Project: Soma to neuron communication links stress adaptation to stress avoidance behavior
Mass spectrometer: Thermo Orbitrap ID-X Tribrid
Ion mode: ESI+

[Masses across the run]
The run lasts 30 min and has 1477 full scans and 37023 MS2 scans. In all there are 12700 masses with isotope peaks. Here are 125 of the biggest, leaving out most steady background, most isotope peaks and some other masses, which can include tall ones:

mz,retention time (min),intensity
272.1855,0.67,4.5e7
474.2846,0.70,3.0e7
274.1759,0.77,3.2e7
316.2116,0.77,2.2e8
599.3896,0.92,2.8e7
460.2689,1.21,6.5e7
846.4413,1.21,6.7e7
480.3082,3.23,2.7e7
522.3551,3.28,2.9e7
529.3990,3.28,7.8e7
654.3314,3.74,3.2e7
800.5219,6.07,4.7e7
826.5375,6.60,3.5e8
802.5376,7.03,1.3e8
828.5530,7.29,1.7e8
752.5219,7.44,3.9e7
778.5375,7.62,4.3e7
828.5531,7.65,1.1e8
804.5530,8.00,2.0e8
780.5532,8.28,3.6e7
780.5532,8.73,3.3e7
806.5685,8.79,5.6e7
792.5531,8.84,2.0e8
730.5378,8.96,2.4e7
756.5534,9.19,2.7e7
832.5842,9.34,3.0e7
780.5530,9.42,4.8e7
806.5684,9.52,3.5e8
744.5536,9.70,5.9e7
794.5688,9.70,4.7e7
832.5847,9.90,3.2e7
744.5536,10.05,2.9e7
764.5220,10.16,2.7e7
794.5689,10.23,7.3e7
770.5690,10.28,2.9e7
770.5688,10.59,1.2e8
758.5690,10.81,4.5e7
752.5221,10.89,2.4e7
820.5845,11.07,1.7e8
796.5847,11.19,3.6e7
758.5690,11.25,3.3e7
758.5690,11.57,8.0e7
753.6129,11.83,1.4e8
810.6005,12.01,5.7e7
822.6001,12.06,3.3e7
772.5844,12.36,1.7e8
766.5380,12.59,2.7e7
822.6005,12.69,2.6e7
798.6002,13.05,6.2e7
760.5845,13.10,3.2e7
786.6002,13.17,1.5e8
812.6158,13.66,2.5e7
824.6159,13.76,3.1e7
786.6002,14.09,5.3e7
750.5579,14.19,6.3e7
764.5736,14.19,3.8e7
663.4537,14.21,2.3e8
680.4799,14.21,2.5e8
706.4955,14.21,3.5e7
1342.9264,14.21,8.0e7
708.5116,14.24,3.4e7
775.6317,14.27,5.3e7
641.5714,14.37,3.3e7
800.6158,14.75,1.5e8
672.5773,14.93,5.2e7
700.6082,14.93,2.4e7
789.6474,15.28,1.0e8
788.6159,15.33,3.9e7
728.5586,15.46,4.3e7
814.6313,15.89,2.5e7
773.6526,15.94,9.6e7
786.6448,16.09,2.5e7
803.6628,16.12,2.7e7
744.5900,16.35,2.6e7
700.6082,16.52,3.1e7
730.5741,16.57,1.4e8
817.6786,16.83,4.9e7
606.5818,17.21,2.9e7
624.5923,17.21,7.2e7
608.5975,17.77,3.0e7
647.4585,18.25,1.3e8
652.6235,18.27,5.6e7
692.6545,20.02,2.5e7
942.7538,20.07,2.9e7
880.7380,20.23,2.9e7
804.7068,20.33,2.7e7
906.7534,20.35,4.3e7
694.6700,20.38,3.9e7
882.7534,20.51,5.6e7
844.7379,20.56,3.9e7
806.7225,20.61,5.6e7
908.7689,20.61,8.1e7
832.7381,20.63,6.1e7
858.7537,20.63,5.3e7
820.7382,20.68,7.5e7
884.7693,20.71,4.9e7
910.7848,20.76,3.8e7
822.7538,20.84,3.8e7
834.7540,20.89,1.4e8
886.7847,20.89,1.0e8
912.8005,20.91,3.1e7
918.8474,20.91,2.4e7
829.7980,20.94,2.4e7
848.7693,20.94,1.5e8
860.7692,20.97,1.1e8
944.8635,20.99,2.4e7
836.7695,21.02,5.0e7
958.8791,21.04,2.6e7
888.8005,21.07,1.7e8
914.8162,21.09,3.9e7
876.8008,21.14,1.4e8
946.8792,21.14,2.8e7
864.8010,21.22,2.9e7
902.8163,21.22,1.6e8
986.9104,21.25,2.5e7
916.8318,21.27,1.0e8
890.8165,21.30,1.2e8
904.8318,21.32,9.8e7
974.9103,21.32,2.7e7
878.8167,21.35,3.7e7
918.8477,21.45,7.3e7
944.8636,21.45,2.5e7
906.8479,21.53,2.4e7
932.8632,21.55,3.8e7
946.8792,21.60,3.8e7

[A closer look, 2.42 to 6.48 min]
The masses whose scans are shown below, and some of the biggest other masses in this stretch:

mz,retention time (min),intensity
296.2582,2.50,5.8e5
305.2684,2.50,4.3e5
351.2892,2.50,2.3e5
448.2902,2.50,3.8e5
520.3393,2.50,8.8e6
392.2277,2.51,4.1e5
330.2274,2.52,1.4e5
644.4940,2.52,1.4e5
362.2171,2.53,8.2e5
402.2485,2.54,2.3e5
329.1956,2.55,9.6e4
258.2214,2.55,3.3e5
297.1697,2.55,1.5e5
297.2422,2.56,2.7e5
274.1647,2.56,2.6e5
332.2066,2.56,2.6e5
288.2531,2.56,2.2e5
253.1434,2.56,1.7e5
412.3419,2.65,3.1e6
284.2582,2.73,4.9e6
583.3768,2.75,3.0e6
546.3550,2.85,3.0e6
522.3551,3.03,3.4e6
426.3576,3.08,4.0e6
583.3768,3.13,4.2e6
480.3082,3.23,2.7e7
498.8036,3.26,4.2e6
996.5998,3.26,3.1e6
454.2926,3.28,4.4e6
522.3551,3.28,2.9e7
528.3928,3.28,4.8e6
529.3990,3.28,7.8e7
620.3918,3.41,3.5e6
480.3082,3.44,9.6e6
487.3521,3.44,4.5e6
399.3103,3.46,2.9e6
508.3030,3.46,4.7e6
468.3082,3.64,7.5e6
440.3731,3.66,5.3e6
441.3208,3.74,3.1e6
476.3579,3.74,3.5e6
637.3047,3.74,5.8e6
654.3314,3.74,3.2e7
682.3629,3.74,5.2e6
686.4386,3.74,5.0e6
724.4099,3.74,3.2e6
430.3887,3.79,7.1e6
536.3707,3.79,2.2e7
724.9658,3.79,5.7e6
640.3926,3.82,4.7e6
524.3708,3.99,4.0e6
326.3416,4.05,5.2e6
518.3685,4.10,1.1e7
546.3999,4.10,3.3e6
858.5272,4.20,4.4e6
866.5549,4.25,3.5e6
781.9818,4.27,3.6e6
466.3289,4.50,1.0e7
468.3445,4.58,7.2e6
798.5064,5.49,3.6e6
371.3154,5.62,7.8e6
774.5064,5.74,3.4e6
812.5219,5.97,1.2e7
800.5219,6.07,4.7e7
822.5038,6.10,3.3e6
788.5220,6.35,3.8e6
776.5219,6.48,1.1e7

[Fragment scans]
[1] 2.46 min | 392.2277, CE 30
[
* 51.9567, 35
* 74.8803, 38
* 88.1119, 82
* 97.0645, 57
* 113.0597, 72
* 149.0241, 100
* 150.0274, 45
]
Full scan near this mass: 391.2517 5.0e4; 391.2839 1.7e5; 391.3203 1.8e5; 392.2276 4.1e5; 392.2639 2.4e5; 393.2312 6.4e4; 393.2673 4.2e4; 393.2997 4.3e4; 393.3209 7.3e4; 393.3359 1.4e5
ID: Best ion formula, uncertain: C18H34NO8+. This scan alone may not settle the call.

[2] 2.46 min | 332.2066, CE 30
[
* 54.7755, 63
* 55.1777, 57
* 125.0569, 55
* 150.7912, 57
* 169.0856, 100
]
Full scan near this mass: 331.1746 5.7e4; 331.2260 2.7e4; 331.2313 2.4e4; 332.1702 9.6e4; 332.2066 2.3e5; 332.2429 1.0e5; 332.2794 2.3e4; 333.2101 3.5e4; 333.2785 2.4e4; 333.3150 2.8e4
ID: Best ion formula, uncertain: C16H30NO6+. This scan alone may not settle the call. Some main peaks are unassigned, so the spectrum may be mixed.

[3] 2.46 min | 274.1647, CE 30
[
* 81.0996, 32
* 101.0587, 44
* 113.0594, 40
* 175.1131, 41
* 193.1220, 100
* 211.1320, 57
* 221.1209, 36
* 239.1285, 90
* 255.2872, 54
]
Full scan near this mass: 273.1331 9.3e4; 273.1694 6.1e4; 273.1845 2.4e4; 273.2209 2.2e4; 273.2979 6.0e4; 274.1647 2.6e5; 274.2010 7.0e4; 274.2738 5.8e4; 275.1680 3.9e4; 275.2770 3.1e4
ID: Likely formula C13H20O5 ([M+NH4]+, ion C13H24NO5+).

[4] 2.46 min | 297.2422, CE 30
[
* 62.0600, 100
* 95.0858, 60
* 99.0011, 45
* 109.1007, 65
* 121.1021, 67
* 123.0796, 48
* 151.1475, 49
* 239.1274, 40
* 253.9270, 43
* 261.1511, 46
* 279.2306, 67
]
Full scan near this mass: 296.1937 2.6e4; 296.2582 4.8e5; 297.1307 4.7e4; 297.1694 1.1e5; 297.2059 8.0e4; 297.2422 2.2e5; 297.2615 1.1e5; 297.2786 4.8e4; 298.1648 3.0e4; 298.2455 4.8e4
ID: Best ion formula, uncertain: C18H33O3+. The spectrum may be mixed.

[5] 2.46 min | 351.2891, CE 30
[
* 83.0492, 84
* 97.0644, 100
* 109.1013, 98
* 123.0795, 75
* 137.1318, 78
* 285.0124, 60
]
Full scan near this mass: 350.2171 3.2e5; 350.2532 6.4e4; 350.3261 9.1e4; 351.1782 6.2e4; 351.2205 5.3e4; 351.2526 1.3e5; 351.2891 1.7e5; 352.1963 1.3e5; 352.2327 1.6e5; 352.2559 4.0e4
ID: Best ion formula, uncertain: C22H39O3+. This scan alone may not settle the call. The spectrum may be mixed.
Assigned peaks: 137.1318 C10H17+; 123.0795 C8H11O+; 109.1013 C8H13+; 97.0644 C6H9O+; 83.0492 C5H7O+

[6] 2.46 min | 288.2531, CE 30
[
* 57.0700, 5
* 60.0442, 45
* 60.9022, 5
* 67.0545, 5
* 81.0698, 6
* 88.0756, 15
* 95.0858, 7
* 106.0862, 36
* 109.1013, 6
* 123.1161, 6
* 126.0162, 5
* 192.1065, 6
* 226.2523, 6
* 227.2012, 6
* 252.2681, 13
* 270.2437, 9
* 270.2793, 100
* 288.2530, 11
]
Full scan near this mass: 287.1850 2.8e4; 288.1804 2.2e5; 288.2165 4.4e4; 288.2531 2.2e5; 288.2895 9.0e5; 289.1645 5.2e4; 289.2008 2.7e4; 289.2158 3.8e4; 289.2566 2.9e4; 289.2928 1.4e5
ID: The ion is C16H34NO3+. The spectrum may be mixed.

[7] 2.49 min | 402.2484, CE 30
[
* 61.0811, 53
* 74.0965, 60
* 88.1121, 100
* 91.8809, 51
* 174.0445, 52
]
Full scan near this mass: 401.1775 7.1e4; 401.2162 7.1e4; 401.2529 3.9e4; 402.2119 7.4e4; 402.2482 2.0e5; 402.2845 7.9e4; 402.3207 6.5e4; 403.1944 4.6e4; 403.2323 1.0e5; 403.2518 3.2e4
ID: Best ion formula, uncertain: C20H36NO7+. This scan alone may not settle the call. The spectrum may be mixed.
Assigned peaks: 88.1121 C5H14N+; 74.0965 C4H12N+

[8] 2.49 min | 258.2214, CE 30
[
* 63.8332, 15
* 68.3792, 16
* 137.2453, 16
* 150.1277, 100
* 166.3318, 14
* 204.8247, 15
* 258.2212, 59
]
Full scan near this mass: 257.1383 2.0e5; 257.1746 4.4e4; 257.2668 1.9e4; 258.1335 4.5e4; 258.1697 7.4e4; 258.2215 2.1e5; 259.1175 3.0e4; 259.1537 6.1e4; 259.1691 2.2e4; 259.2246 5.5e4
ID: Best ion formula, uncertain: C18H28N+. This scan alone may not settle the call.
Assigned peaks: 258.2212 precursor; 150.1277 C10H16N+

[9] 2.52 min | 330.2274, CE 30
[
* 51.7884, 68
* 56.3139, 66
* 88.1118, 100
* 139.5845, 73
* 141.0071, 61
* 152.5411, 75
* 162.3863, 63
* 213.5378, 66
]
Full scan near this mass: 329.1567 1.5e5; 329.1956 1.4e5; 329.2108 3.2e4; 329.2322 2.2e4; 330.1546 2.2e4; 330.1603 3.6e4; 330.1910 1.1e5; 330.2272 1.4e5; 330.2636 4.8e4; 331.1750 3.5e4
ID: The ion is C17H32NO5+. This scan alone may not settle the call. Some main peaks are unassigned, so the spectrum may be mixed. The spectrum may be mixed.

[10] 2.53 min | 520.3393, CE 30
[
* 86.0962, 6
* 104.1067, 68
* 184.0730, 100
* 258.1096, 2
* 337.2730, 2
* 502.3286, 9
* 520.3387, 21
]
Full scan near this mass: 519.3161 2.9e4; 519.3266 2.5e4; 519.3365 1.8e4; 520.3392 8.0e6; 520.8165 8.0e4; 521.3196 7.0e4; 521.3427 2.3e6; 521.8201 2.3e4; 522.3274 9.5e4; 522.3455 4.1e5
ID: lysophosphatidylcholine; LPC 18:2; C26H50NO7P; [M+H]+.
Assigned peaks: 520.3387 precursor; 502.3286 C26H49NO6P+ (loss of H2O); 184.0730 C5H15NO4P+; 104.1067 C5H14NO+; 86.0962 C5H12N+

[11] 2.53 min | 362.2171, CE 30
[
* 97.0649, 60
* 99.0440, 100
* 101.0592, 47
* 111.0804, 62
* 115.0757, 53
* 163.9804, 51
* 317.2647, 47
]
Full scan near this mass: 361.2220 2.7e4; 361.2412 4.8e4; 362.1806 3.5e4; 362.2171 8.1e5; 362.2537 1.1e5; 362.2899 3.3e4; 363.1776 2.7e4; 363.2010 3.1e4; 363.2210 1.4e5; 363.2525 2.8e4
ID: The ion is C17H32NO7+.
Candidates for C17H28O7 [M+NH4]+, with the chance of each: [6-oxo-6-(2-prop-2-enoyloxyethoxy)hexyl] 6-hydroxyhexanoate, C=CC(=O)OCCOC(=O)CCCCCOC(=O)CCCCCO 11%; C=CC(=O)OCCCOC(C1COC(C)(C)O1)C1COC(C)(C)O1 4%; something else 85%
Assigned peaks: 115.0757 C6H11O2+; 111.0804 C7H11O+; 101.0592 C5H9O2+; 99.0440 C5H7O2+; 97.0649 C6H9O+

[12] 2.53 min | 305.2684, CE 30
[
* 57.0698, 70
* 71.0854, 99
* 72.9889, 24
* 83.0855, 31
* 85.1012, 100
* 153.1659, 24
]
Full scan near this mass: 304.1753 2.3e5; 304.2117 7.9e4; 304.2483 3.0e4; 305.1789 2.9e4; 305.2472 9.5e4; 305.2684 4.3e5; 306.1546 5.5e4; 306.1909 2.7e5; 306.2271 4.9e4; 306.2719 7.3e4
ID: Likely formula C17H36O4 ([M+H]+, ion C17H37O4+). Class: Organooxygen compounds.
Candidates for C17H36O4 [M+H]+, with the chance of each: 2-[2-(2-undecoxyethoxy)ethoxy]ethanol, CCCCCCCCCCCOCCOCCOCCO 17%; 2-[2-[2-(8-methyldecoxy)ethoxy]ethoxy]ethanol, CCC(C)CCCCCCCOCCOCCOCCO 13%; something else 70%
Assigned peaks: 85.1012 C6H13+; 83.0855 C6H11+; 71.0854 C5H11+; 57.0698 C4H9+

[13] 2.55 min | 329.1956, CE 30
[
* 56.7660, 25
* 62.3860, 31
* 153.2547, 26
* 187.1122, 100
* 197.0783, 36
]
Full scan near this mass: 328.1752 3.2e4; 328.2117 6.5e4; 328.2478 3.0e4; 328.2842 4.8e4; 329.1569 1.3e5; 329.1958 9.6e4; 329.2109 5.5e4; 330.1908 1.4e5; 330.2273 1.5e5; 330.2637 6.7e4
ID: Best ion formula, uncertain: C17H29O6+. This ion alone may not settle the call. Some main peaks are unassigned, so the spectrum may be mixed. The spectrum may be mixed.

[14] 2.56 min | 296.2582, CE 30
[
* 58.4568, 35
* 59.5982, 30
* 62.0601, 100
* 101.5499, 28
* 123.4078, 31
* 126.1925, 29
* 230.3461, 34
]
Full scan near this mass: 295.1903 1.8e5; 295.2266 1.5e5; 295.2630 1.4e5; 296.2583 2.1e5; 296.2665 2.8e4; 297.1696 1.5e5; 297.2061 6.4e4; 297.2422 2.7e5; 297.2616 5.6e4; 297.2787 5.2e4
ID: The ion is C18H34NO2+. This scan alone may not settle the call. Some main peaks are unassigned, so the spectrum may be mixed.

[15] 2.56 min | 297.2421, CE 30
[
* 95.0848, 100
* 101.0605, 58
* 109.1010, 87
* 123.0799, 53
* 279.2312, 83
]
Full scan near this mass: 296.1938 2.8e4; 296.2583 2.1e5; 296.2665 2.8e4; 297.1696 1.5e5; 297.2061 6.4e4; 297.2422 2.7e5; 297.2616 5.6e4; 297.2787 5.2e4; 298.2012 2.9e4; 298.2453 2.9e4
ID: The ion is C18H33O3+.
Assigned peaks: 279.2312 C18H31O2+ (loss of H2O); 123.0799 C8H11O+; 109.1010 C8H13+; 101.0605 C5H9O2+; 95.0848 C7H11+

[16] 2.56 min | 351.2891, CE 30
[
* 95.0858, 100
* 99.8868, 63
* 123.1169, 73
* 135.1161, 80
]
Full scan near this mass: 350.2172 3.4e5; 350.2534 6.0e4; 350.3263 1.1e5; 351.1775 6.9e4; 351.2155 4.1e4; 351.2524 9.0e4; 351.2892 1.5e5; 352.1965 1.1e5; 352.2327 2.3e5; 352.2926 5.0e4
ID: The ion is C22H39O3+.
Candidates for C22H38O3 [M+H]+, with the chance of each: CC(=O)OCC1CCOC2(C)CCC3C(C)(C)CCCC3(C)C2CC1 9%; COC(=O)C1(C)CCCC2(C)C3CC(CO)C(C(C)C)CC3CCC12 7%; something else 84%
Assigned peaks: 135.1161 C10H15+; 123.1169 C9H15+; 95.0858 C7H11+

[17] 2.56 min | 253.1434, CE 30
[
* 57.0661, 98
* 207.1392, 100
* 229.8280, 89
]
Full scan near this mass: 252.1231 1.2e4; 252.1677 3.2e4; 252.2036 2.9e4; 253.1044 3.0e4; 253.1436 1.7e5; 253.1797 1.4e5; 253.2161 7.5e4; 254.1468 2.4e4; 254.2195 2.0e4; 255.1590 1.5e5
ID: Best ion formula, uncertain: C14H21O4+. This scan alone may not settle the call. The spectrum may be mixed.

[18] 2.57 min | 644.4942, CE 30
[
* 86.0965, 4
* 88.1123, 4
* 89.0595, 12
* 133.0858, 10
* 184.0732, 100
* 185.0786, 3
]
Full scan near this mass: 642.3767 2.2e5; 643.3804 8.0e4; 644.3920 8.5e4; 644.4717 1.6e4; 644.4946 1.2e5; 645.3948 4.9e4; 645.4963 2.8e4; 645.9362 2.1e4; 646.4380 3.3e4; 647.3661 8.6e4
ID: Small ions: 133.0858 C6H13O3+, 89.0595 C4H9O2+.

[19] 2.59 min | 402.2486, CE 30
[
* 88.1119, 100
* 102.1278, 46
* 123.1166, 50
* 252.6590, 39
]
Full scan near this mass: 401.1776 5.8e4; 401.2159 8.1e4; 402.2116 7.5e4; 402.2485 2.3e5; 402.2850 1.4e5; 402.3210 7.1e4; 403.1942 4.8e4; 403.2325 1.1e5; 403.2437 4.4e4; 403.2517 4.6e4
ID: Best ion formula, uncertain: C20H36NO7+. This scan alone may not settle the call. The spectrum may be mixed.
Assigned peaks: 123.1166 C9H15+; 102.1278 C6H16N+; 88.1119 C5H14N+

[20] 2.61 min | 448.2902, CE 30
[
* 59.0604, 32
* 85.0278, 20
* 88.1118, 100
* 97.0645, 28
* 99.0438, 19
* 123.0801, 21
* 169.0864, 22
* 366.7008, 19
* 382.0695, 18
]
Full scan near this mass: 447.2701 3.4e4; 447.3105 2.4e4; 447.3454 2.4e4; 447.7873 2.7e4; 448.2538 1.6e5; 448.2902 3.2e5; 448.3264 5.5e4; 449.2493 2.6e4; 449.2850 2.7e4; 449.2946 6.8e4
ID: Small ions: 123.0801 C8H11O+, 99.0438 C5H7O2+, 97.0645 C6H9O+, 88.1118 C5H14N+, 85.0278 C4H5O2+, 59.0604 C2H7N2+.

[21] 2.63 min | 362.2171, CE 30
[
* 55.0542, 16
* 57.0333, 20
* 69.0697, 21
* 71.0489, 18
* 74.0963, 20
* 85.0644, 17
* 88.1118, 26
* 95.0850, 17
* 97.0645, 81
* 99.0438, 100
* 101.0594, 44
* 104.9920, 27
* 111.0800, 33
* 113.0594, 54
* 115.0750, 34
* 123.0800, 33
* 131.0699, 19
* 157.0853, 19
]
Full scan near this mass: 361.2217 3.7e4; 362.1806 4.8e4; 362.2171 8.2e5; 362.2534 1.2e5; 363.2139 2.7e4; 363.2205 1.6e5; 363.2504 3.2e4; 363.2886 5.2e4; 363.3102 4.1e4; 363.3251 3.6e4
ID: The ion is C17H32NO7+.
Assigned peaks: 157.0853 C8H13O3+; 131.0699 C6H11O3+; 123.0800 C8H11O+; 115.0750 C6H11O2+; 113.0594 C6H9O2+; 111.0800 C7H11O+; 101.0594 C5H9O2+; 99.0438 C5H7O2+; 97.0645 C6H9O+; 95.0850 C7H11+; 85.0644 C5H9O+; 71.0489 C4H7O+; 69.0697 C5H9+; 57.0333 C3H5O+; 55.0542 C4H7+

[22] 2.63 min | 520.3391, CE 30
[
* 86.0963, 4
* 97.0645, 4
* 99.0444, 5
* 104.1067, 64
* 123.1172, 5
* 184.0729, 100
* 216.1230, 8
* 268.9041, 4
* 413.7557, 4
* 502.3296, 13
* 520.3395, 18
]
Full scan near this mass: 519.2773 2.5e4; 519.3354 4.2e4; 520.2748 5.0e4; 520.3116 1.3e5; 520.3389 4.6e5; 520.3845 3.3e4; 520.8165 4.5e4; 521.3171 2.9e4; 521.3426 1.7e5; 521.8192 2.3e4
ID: [M+H]+ of LPC 18:2, C26H50NO7P (rule-based lipid annotation).
Assigned peaks: 520.3395 precursor; 502.3296 C26H49NO6P+ (loss of H2O); 216.1230 C10H18NO4+; 184.0729 C5H15NO4P+; 123.1172 C9H15+; 104.1067 C5H14NO+; 99.0444 C5H7O2+; 86.0963 C5H12N+

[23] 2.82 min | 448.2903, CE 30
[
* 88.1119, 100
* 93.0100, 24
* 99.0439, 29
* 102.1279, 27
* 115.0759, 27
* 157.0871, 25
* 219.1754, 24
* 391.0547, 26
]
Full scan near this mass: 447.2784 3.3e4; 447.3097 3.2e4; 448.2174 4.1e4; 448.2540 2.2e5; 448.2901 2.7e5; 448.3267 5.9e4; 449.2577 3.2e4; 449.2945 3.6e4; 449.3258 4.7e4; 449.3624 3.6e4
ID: Ranked ion formulas (unconfirmed): C22H42NO8+, score 0.51. Under C22H42NO8+: assigned ions: 115.0759 C6H11O2+, 102.1279 C6H16N+, 99.0439 C5H7O2+, 88.1119 C5H14N+. The spectrum may be mixed.

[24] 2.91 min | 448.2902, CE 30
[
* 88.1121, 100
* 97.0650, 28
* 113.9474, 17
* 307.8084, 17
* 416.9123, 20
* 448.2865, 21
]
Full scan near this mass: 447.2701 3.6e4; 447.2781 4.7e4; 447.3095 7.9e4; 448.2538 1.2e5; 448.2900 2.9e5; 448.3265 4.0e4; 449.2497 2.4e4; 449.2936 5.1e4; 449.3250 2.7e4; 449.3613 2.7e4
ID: Small ions: 97.0650 C6H9O+, 88.1121 C5H14N+. Ranked ion formulas (unconfirmed): C22H42NO8+, score 0.51.

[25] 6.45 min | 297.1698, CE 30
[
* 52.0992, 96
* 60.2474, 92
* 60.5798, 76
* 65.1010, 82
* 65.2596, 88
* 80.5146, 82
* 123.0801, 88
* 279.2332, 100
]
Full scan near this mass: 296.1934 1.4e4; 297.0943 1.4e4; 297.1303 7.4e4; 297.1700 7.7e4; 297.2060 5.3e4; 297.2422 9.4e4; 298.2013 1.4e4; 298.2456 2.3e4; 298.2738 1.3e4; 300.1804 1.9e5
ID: Best ion formula, uncertain: C16H25O5+. This ion alone may not settle the call. Some main peaks are unassigned, so the spectrum may be mixed. The spectrum may be mixed.

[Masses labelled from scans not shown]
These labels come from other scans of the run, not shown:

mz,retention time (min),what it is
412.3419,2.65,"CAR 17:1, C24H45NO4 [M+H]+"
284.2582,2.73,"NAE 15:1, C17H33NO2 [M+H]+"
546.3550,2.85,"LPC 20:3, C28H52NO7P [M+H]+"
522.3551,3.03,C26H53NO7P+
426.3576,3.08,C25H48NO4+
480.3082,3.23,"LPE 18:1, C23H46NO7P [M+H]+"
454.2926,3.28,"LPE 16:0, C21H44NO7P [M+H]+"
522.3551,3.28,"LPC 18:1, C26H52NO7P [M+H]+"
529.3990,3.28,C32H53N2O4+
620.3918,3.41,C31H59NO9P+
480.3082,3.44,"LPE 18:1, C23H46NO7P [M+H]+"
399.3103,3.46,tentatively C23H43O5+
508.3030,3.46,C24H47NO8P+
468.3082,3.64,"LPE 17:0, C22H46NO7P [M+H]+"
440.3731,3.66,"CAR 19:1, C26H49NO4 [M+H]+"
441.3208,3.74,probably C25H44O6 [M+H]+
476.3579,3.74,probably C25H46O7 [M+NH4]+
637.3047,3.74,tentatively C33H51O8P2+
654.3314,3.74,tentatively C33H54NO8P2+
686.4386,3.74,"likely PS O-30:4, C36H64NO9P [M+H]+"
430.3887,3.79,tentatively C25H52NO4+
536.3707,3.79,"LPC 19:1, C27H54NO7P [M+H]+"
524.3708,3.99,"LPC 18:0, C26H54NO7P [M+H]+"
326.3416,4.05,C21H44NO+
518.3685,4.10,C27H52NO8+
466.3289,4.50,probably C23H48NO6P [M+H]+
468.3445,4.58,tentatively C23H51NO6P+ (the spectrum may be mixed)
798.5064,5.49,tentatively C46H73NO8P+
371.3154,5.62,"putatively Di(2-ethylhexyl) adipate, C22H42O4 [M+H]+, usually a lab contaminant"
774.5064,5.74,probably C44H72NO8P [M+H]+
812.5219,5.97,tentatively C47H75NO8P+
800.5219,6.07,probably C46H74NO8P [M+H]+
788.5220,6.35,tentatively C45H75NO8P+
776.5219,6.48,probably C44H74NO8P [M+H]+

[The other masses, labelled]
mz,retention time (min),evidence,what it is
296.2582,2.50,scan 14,probably C18H34NO2+ (the spectrum may be mixed)
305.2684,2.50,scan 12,probably C17H36O4 [M+H]+
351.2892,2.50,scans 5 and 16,tentatively C22H39O3+ (the spectrum may be mixed)
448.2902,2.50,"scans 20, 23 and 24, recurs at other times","unlabelled (perhaps background, or a peak's tail)"
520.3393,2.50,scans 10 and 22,"LPC 18:2, C26H50NO7P [M+H]+"
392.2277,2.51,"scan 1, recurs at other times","tentatively C18H34NO8+ (perhaps background, or a peak's tail)"
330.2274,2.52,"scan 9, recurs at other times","probably C17H32NO5+ (the spectrum may be mixed) (perhaps background, or a peak's tail)"
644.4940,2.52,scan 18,unlabelled
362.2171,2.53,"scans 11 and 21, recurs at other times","C17H32NO7+ (perhaps background, or a peak's tail)"
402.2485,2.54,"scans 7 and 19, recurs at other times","tentatively C20H36NO7+ (the spectrum may be mixed) (perhaps background, or a peak's tail)"
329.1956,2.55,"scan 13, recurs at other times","tentatively C17H29O6+ (the spectrum may be mixed) (perhaps background, or a peak's tail)"
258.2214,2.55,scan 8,tentatively C18H28N+
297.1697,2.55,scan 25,tentatively C16H25O5+ (the spectrum may be mixed)
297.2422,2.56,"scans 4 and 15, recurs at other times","tentatively C18H33O3+ (the spectrum may be mixed) (perhaps background, or a peak's tail)"
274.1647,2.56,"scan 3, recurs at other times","probably C13H20O5 [M+NH4]+ (perhaps background, or a peak's tail)"
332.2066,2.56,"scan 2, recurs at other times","tentatively C16H30NO6+ (the spectrum may be mixed) (perhaps background, or a peak's tail)"
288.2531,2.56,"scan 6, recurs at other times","probably C16H34NO3+ (the spectrum may be mixed) (perhaps background, or a peak's tail)"
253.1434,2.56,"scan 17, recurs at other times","tentatively C14H21O4+ (the spectrum may be mixed) (perhaps background, or a peak's tail)"
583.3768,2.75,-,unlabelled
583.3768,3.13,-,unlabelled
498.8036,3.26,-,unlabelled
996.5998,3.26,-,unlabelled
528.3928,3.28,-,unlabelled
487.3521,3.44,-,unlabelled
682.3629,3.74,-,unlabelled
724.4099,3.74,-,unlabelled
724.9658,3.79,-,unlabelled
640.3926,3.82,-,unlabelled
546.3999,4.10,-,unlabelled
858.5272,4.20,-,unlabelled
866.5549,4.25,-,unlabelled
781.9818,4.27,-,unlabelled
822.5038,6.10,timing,probably [M+Na]+ of the molecule that gives 800.5219 (C46H74NO8P)

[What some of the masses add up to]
- At 6.07 min, 2 masses probably come from one molecule, C46H74NO8P: 800.5219 [M+H]+ and 822.5038 [M+Na]+.